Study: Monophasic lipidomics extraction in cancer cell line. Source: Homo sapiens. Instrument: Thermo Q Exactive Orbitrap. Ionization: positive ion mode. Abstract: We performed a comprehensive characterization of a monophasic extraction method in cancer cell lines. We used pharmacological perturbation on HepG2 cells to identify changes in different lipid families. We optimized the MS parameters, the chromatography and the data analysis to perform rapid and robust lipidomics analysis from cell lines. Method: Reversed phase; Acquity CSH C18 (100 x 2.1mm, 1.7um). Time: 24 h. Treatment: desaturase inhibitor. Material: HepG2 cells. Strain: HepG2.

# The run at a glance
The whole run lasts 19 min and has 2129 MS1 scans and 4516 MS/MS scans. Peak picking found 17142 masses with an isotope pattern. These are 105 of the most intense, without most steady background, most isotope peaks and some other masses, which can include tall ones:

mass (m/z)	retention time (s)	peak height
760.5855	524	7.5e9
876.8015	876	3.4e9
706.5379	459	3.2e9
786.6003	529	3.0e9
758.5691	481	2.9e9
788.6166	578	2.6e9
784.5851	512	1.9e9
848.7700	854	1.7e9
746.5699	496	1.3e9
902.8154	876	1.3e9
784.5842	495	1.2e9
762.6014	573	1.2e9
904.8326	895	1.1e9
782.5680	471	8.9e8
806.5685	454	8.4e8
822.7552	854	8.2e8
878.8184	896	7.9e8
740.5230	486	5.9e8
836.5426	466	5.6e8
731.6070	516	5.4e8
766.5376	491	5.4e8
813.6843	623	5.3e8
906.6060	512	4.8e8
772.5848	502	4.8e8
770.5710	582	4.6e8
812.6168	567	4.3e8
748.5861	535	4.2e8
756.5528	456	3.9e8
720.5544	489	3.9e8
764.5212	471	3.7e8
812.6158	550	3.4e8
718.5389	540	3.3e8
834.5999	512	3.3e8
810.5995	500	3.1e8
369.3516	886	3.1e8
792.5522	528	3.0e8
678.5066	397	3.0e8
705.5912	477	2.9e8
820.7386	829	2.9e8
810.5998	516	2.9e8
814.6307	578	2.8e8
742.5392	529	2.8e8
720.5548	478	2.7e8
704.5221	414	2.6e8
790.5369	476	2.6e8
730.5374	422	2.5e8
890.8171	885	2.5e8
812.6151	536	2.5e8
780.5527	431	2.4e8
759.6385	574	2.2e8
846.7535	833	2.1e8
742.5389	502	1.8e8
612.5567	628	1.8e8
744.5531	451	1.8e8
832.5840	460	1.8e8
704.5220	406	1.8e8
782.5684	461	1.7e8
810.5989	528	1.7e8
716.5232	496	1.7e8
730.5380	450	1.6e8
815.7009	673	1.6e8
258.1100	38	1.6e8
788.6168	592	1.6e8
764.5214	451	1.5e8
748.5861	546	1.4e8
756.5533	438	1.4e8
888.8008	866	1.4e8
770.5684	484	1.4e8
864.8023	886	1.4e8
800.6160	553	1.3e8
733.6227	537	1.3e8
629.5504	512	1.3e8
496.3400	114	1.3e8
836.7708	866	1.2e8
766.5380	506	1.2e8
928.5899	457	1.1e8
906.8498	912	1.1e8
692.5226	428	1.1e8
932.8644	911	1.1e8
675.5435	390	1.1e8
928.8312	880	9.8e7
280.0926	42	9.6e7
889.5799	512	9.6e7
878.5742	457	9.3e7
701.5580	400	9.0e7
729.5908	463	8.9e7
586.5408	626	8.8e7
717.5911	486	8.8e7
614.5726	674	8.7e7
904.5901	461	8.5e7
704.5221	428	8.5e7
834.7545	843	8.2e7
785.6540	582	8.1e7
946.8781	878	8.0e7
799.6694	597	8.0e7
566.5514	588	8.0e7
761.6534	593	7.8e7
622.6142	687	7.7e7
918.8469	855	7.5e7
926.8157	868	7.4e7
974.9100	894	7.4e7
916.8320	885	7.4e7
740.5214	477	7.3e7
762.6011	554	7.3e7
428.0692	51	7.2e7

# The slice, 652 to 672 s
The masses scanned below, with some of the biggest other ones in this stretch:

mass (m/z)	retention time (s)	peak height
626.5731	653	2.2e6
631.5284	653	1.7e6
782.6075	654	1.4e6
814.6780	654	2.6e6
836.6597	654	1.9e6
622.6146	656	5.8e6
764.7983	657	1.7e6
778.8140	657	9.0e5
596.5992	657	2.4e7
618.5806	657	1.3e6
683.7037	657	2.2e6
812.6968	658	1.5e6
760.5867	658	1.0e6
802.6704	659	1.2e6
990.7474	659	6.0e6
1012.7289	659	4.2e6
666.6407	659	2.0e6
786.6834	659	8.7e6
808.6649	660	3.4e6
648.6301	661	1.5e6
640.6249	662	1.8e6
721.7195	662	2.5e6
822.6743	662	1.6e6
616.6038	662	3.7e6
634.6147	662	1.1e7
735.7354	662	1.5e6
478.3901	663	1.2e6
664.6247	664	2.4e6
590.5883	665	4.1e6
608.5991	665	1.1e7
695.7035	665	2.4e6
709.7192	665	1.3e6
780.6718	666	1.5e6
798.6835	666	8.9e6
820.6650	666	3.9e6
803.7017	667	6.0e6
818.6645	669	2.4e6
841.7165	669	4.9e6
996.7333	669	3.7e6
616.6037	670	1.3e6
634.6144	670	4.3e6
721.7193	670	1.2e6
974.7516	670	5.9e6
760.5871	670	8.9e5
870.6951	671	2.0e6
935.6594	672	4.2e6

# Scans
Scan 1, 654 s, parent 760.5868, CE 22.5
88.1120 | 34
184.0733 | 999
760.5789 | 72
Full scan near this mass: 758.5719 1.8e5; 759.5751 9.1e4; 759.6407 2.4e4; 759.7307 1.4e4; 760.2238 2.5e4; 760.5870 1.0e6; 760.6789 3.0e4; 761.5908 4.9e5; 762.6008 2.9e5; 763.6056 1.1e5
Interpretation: phosphatidylcholine; PC 34:1; C42H82NO8P; [M+H]+. Sum composition; the individual chains are not resolved.
Assigned peaks:
- 760.5789: precursor
- 184.0733: C5H15NO4P+

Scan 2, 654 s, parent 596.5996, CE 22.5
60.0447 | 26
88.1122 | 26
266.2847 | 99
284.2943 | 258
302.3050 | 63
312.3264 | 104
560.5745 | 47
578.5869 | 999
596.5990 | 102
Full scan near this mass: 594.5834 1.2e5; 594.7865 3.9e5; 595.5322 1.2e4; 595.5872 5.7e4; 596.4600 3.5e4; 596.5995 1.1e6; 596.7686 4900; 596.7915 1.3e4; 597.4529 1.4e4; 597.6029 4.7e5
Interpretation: Lipid Cer 38:0;O2 (C38H77NO3, [M+H]+), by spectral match. Only the total of carbons and double bonds is known. Belongs to ceramide.
Assigned peaks:
- 596.5990: precursor
- 578.5869: C38H76NO2+
- 560.5745: C38H74NO+
- 312.3264: C20H42NO+
- 302.3050: C18H40NO2+
- 284.2943: C18H38NO+
- 266.2847: C18H36N+

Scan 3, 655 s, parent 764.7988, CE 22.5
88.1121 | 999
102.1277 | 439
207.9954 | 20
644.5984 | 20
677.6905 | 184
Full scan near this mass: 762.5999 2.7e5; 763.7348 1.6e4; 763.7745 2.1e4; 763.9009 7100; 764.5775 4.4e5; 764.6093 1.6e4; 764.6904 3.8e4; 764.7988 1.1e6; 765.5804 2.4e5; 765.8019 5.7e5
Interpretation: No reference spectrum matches. Formula: undetermined. Fragments with one fitting formula: 102.1277 C6H16N+, 88.1121 C5H14N+.

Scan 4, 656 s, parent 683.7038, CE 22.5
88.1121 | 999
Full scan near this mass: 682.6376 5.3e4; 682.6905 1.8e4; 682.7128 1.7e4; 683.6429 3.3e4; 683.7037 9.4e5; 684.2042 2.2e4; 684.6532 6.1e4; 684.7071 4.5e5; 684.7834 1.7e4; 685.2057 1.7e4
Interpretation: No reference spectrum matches. Formula candidates: C43H91N2O3+ 0.58. Top candidate: [M+H]+ of C43H90N2O3. Fragments with one fitting formula: 88.1121 C5H14N+.

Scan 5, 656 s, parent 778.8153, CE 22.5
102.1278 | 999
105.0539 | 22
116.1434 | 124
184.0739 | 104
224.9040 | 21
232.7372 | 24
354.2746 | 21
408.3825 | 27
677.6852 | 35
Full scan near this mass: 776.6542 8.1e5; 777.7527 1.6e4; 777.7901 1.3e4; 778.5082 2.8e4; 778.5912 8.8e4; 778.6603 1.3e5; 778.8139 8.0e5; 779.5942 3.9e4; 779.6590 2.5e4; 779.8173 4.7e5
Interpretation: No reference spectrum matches. Formula: undetermined. Fragments with one fitting formula: 116.1434 C7H18N+, 102.1278 C6H16N+.

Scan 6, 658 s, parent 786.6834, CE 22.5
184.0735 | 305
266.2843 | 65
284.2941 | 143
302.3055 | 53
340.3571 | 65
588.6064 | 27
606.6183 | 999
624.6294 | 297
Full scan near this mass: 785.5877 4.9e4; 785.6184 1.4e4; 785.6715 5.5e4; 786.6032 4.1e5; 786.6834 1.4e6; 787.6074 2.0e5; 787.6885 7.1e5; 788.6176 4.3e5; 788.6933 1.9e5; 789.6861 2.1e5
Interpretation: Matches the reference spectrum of HexCer 40:0;O2: C46H91NO8, ion [M+H]+. Belongs to hexosylceramide.
Assigned peaks:
- 624.6294: C40H82NO3+
- 606.6183: C40H80NO2+
- 340.3571: C22H46NO+
- 302.3055: C18H40NO2+
- 284.2941: C18H38NO+
- 266.2843: C18H36N+

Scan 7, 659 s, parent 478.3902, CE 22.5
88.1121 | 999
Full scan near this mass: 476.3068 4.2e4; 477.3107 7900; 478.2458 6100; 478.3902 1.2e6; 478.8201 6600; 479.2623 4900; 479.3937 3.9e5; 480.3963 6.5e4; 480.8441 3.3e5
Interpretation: Composition C29H52NO4+; not identified further.
Assigned peaks:
- 88.1121: C5H14N+

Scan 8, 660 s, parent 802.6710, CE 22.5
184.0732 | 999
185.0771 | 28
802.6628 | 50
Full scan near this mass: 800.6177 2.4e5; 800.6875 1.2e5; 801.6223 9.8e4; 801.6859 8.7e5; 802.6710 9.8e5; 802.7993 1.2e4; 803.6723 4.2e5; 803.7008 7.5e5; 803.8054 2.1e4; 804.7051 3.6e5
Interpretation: [M+H]+ of PC O-38:1, C46H92NO7P (rule-based lipid annotation).
Assigned peaks:
- 802.6628: precursor
- 184.0732: C5H15NO4P+

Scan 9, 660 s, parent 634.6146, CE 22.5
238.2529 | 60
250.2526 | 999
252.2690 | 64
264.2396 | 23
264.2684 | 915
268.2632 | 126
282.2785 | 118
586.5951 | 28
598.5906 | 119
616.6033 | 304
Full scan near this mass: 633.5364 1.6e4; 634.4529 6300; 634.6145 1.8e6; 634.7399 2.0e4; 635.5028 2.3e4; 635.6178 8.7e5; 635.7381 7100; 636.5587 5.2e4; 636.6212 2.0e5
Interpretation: Cer 41:2;O2, C41H79NO3, [M+H]+; ceramide by its class-specific fragments. Only the total of carbons and double bonds is known.
Assigned peaks:
- 616.6033: C41H78NO2+
- 598.5906: C41H76NO+
- 282.2785: C18H36NO+
- 268.2632: C17H34NO+
- 264.2684: C18H34N+
- 252.2690: C17H34N+
- 250.2526: C17H32N+
- 238.2529: C16H32N+

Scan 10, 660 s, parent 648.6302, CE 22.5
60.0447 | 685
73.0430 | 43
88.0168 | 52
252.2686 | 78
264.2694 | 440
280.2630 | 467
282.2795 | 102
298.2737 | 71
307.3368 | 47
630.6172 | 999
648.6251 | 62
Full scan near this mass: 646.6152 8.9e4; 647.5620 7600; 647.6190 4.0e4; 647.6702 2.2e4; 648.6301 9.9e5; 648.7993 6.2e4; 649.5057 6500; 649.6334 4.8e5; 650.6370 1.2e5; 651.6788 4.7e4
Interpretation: Level 3: Cer 18:1;O2/24:1 | C42H81NO3 | [M+H]+. Double-bond positions are not determined.
Assigned peaks:
- 648.6251: precursor
- 630.6172: C42H80NO2+
- 307.3368: C22H43+
- 298.2737: C18H36NO2+
- 282.2795: C18H36NO+
- 280.2630: C18H34NO+
- 264.2694: C18H34N+
- 252.2686: C17H34N+
- 60.0447: C2H6NO+

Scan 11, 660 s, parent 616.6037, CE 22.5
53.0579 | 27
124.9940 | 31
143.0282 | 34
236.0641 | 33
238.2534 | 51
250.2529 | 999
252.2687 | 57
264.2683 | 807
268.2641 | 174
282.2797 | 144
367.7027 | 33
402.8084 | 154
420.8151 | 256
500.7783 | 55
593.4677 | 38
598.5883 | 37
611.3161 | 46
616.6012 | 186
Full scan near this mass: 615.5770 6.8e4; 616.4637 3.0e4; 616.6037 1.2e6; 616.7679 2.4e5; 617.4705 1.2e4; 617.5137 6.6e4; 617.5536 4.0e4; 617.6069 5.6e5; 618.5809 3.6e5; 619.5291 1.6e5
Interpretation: Appears at about the same time as scan 9, and the two masses fit one molecule, C41H79NO3, as [M+H]+ there and [M+H-H2O]+ here. That would make the ion C41H78NO2+.
Assigned peaks:
- 616.6012: precursor
- 282.2797: C18H36NO+
- 268.2641: C17H34NO+
- 264.2683: C18H34N+
- 252.2687: C17H34N+
- 250.2529: C17H32N+
- 238.2534: C16H32N+

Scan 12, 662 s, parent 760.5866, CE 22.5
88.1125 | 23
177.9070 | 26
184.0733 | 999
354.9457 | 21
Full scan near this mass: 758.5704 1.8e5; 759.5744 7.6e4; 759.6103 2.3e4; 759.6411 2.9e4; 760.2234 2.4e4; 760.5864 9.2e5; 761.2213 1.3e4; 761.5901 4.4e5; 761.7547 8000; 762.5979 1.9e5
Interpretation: PC 34:1, C42H82NO8P, [M+H]+; phosphatidylcholine by its class-specific fragments.
Assigned peaks:
- 184.0733: C5H15NO4P+

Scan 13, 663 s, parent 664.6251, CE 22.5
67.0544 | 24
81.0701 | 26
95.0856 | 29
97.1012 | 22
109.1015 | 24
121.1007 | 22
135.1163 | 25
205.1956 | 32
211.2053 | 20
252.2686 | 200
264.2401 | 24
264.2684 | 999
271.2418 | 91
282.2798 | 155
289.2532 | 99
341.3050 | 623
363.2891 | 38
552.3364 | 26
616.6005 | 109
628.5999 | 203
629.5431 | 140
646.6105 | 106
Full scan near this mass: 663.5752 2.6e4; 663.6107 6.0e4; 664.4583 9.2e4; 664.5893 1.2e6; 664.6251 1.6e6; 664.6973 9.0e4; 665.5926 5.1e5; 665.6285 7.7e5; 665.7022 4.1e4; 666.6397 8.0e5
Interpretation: C42H82NO4+; most likely C42H81NO4 as [M+H]+. No structure assigned.
Assigned peaks:
- 646.6105: C42H80NO3+
- 628.5999: C42H78NO2+
- 616.6005: C41H78NO2+
- 341.3050: C21H41O3+
- 289.2532: C20H33O+
- 282.2798: C18H36NO+
- 271.2418: C20H31+
- 264.2684: C18H34N+
- 252.2686: C17H34N+

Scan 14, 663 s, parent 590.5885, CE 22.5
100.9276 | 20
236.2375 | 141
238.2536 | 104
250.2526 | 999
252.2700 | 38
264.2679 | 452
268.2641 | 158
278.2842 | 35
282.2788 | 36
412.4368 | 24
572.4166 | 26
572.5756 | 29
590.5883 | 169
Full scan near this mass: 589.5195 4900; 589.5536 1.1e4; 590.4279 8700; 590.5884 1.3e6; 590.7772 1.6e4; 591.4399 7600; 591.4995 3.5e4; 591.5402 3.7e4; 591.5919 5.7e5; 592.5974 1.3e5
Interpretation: Composition C39H76NO2+; not identified further. Class: Sphingolipids.
Assigned peaks:
- 590.5883: precursor
- 268.2641: C17H34NO+
- 264.2679: C18H34N+
- 250.2526: C17H32N+
- 238.2536: C16H32N+
- 236.2375: C16H30N+

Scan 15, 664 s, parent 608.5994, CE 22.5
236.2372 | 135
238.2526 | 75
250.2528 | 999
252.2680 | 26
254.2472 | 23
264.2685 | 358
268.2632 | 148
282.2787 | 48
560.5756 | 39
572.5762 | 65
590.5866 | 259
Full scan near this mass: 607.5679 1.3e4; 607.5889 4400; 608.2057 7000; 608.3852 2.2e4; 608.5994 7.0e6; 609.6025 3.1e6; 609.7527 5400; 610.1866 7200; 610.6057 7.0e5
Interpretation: Cer 39:1;O2, C39H77NO3, [M+H]+; ceramide by its class-specific fragments. Only the total of carbons and double bonds is known.
Assigned peaks:
- 590.5866: C39H76NO2+
- 572.5762: C39H74NO+
- 282.2787: C18H36NO+
- 268.2632: C17H34NO+
- 264.2685: C18H34N+
- 250.2528: C17H32N+
- 238.2526: C16H32N+
- 236.2372: C16H30N+

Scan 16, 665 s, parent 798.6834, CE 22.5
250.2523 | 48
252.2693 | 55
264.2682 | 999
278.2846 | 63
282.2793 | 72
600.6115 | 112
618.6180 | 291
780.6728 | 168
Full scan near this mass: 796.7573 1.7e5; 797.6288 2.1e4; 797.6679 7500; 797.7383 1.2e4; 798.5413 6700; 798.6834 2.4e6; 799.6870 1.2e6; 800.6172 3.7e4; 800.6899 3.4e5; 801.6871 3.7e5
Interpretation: Lipid: HexCer 18:1;O2/23:0 (C47H91NO8, [M+H]+).
Assigned peaks:
- 780.6728: C47H90NO7+
- 618.6180: C41H80NO2+
- 282.2793: C18H36NO+
- 278.2846: C19H36N+
- 264.2682: C18H34N+
- 252.2693: C17H34N+
- 250.2523: C17H32N+

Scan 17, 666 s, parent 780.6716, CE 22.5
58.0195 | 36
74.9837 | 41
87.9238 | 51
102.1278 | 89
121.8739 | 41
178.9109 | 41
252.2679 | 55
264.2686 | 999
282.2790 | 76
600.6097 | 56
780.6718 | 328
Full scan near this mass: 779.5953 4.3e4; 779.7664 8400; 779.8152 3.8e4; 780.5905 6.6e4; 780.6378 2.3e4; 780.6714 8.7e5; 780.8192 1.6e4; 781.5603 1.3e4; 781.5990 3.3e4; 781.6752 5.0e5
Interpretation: Comes out with scan 16, and the two masses fit one molecule, C47H91NO8, as [M+H]+ there and [M+H-H2O]+ here. The ion is then C47H90NO7+.
Assigned peaks:
- 780.6718: precursor
- 600.6097: C41H78NO+
- 282.2790: C18H36NO+
- 264.2686: C18H34N+
- 252.2679: C17H34N+
- 102.1278: C6H16N+

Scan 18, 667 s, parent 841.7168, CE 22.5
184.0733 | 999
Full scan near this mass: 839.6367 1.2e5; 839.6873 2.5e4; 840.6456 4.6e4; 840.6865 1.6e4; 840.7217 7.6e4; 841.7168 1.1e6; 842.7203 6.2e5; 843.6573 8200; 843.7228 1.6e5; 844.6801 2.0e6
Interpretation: sphingomyelin; SM 44:2;O2; C49H97N2O6P; [M+H]+.
Assigned peaks:
- 184.0733: C5H15NO4P+

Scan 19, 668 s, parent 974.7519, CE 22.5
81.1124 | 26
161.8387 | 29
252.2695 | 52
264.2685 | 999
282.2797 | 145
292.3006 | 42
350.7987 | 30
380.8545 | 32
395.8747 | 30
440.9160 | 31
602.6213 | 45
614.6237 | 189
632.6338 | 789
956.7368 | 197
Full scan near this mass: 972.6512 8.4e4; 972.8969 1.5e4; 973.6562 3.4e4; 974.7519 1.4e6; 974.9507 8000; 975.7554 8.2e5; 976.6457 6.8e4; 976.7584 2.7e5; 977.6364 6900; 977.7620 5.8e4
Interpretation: C54H104NO13+; most likely C54H103NO13 as [M+H]+. No structure assigned. Class: Sphingolipids.
Assigned peaks:
- 956.7368: C54H102NO12+
- 632.6338: C42H82NO2+
- 614.6237: C42H80NO+
- 602.6213: C41H80NO+
- 292.3006: C20H38N+
- 282.2797: C18H36NO+
- 264.2685: C18H34N+
- 252.2695: C17H34N+

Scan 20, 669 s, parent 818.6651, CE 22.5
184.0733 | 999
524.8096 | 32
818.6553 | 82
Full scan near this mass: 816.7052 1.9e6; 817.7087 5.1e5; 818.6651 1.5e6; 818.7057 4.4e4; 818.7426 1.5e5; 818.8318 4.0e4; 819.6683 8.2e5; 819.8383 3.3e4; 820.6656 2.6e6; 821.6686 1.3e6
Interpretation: C46H93NO8P+; most likely C46H92NO8P as [M+H]+. No structure assigned. Class: Glycerophospholipids.
Assigned peaks:
- 818.6553: precursor
- 184.0733: C5H15NO4P+

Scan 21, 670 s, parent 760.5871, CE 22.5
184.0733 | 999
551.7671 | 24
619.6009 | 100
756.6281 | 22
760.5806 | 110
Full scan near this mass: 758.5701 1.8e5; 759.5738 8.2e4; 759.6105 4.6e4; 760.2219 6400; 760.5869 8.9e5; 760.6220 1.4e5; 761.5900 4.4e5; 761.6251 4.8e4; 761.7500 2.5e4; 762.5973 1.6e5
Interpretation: [M+H]+ of PC 34:1, C42H82NO8P (rule-based lipid annotation). Only the total of carbons and double bonds is known.
Assigned peaks:
- 760.5806: precursor
- 619.6009: C41H79O3+
- 184.0733: C5H15NO4P+

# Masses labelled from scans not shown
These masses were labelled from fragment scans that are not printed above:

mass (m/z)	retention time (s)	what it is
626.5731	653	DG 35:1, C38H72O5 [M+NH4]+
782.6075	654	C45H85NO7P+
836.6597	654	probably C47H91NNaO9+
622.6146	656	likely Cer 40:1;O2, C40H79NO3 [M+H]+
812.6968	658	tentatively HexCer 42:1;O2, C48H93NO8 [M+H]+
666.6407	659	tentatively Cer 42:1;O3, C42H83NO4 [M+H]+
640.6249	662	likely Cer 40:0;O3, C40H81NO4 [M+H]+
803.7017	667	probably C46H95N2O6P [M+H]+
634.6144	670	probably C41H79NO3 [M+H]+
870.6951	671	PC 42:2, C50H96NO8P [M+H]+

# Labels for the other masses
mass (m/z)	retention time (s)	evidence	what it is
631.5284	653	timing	probably [M+Na]+ of the molecule that gives 626.5731 (DG 35:1)
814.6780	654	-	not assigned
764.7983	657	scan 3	not assigned
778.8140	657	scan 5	not assigned
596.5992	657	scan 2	putatively Cer 38:0;O2, C38H77NO3 [M+H]+
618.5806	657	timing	probably [M+Na]+ of the molecule that gives 596.5992 (putatively Cer 38:0;O2)
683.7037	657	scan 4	not assigned
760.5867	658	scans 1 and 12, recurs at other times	PC 34:1, C42H82NO8P [M+H]+ (perhaps background, or a peak's tail)
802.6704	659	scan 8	PC O-38:1, C46H92NO7P [M+H]+
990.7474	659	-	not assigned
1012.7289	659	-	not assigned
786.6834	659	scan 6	putatively HexCer 40:0;O2, C46H91NO8 [M+H]+
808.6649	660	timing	probably [M+Na]+ of the molecule that gives 786.6834 (putatively HexCer 40:0;O2)
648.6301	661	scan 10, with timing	Cer 18:1;O2/24:1, C42H81NO3 [M+H]+, though it may just be [M+H-H2O]+ of the molecule that gives 666.6407 (tentatively Cer 42:1;O3)
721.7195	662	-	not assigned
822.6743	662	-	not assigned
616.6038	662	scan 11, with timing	probably [M+H-H2O]+ of the molecule that gives 634.6147 (Cer 41:2;O2)
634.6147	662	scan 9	Cer 41:2;O2, C41H79NO3 [M+H]+
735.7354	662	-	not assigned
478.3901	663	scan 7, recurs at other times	C29H52NO4+ (perhaps background, or a peak's tail)
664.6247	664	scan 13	probably C42H81NO4 [M+H]+
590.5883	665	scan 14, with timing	probably [M+H-H2O]+ of the molecule that gives 608.5991 (Cer 39:1;O2)
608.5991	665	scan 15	Cer 39:1;O2, C39H77NO3 [M+H]+
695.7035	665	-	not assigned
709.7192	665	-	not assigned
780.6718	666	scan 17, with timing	probably [M+H-H2O]+ of the molecule that gives 798.6835 (HexCer 18:1;O2/23:0)
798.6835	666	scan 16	HexCer 18:1;O2/23:0, C47H91NO8 [M+H]+
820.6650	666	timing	probably [M+Na]+ of the molecule that gives 798.6835 (HexCer 18:1;O2/23:0)
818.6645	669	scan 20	probably C46H92NO8P [M+H]+
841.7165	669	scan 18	SM 44:2;O2, C49H97N2O6P [M+H]+
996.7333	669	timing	probably [M+Na]+ of the molecule that gives 974.7516 (C54H103NO13)
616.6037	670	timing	probably [M+H-H2O]+ of the molecule that gives 634.6144 (C41H79NO3)
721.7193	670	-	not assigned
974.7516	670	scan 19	probably C54H103NO13 [M+H]+
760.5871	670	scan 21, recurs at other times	PC 34:1, C42H82NO8P [M+H]+ (perhaps background, or a peak's tail)
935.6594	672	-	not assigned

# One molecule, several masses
- At 653 s, 2 masses probably come from one molecule, DG 35:1 (C38H72O5): 626.5731 [M+NH4]+ and 631.5284 [M+Na]+.
- At 657 s, 2 masses probably come from one molecule, putatively Cer 38:0;O2 (C38H77NO3): 596.5992 [M+H]+ and 618.5806 [M+Na]+.
- At 659 s, 2 masses probably come from one molecule, putatively HexCer 40:0;O2 (C46H91NO8): 786.6834 [M+H]+ and 808.6649 [M+Na]+.
- At 662 s, 2 masses probably come from one molecule, Cer 41:2;O2 (C41H79NO3): 634.6147 [M+H]+ and 616.6038 [M+H-H2O]+.
- At 665 s, 2 masses probably come from one molecule, Cer 39:1;O2 (C39H77NO3): 608.5991 [M+H]+ and 590.5883 [M+H-H2O]+.
- At 666 s, 3 masses probably come from one molecule, HexCer 18:1;O2/23:0 (C47H91NO8): 798.6835 [M+H]+, 820.6650 [M+Na]+ and 780.6718 [M+H-H2O]+.
- At 670 s, 2 masses probably come from one molecule, C54H103NO13: 974.7516 [M+H]+ and 996.7333 [M+Na]+.
- At 670 s, 2 masses probably come from one molecule, C41H79NO3: 634.6144 [M+H]+ and 616.6037 [M+H-H2O]+.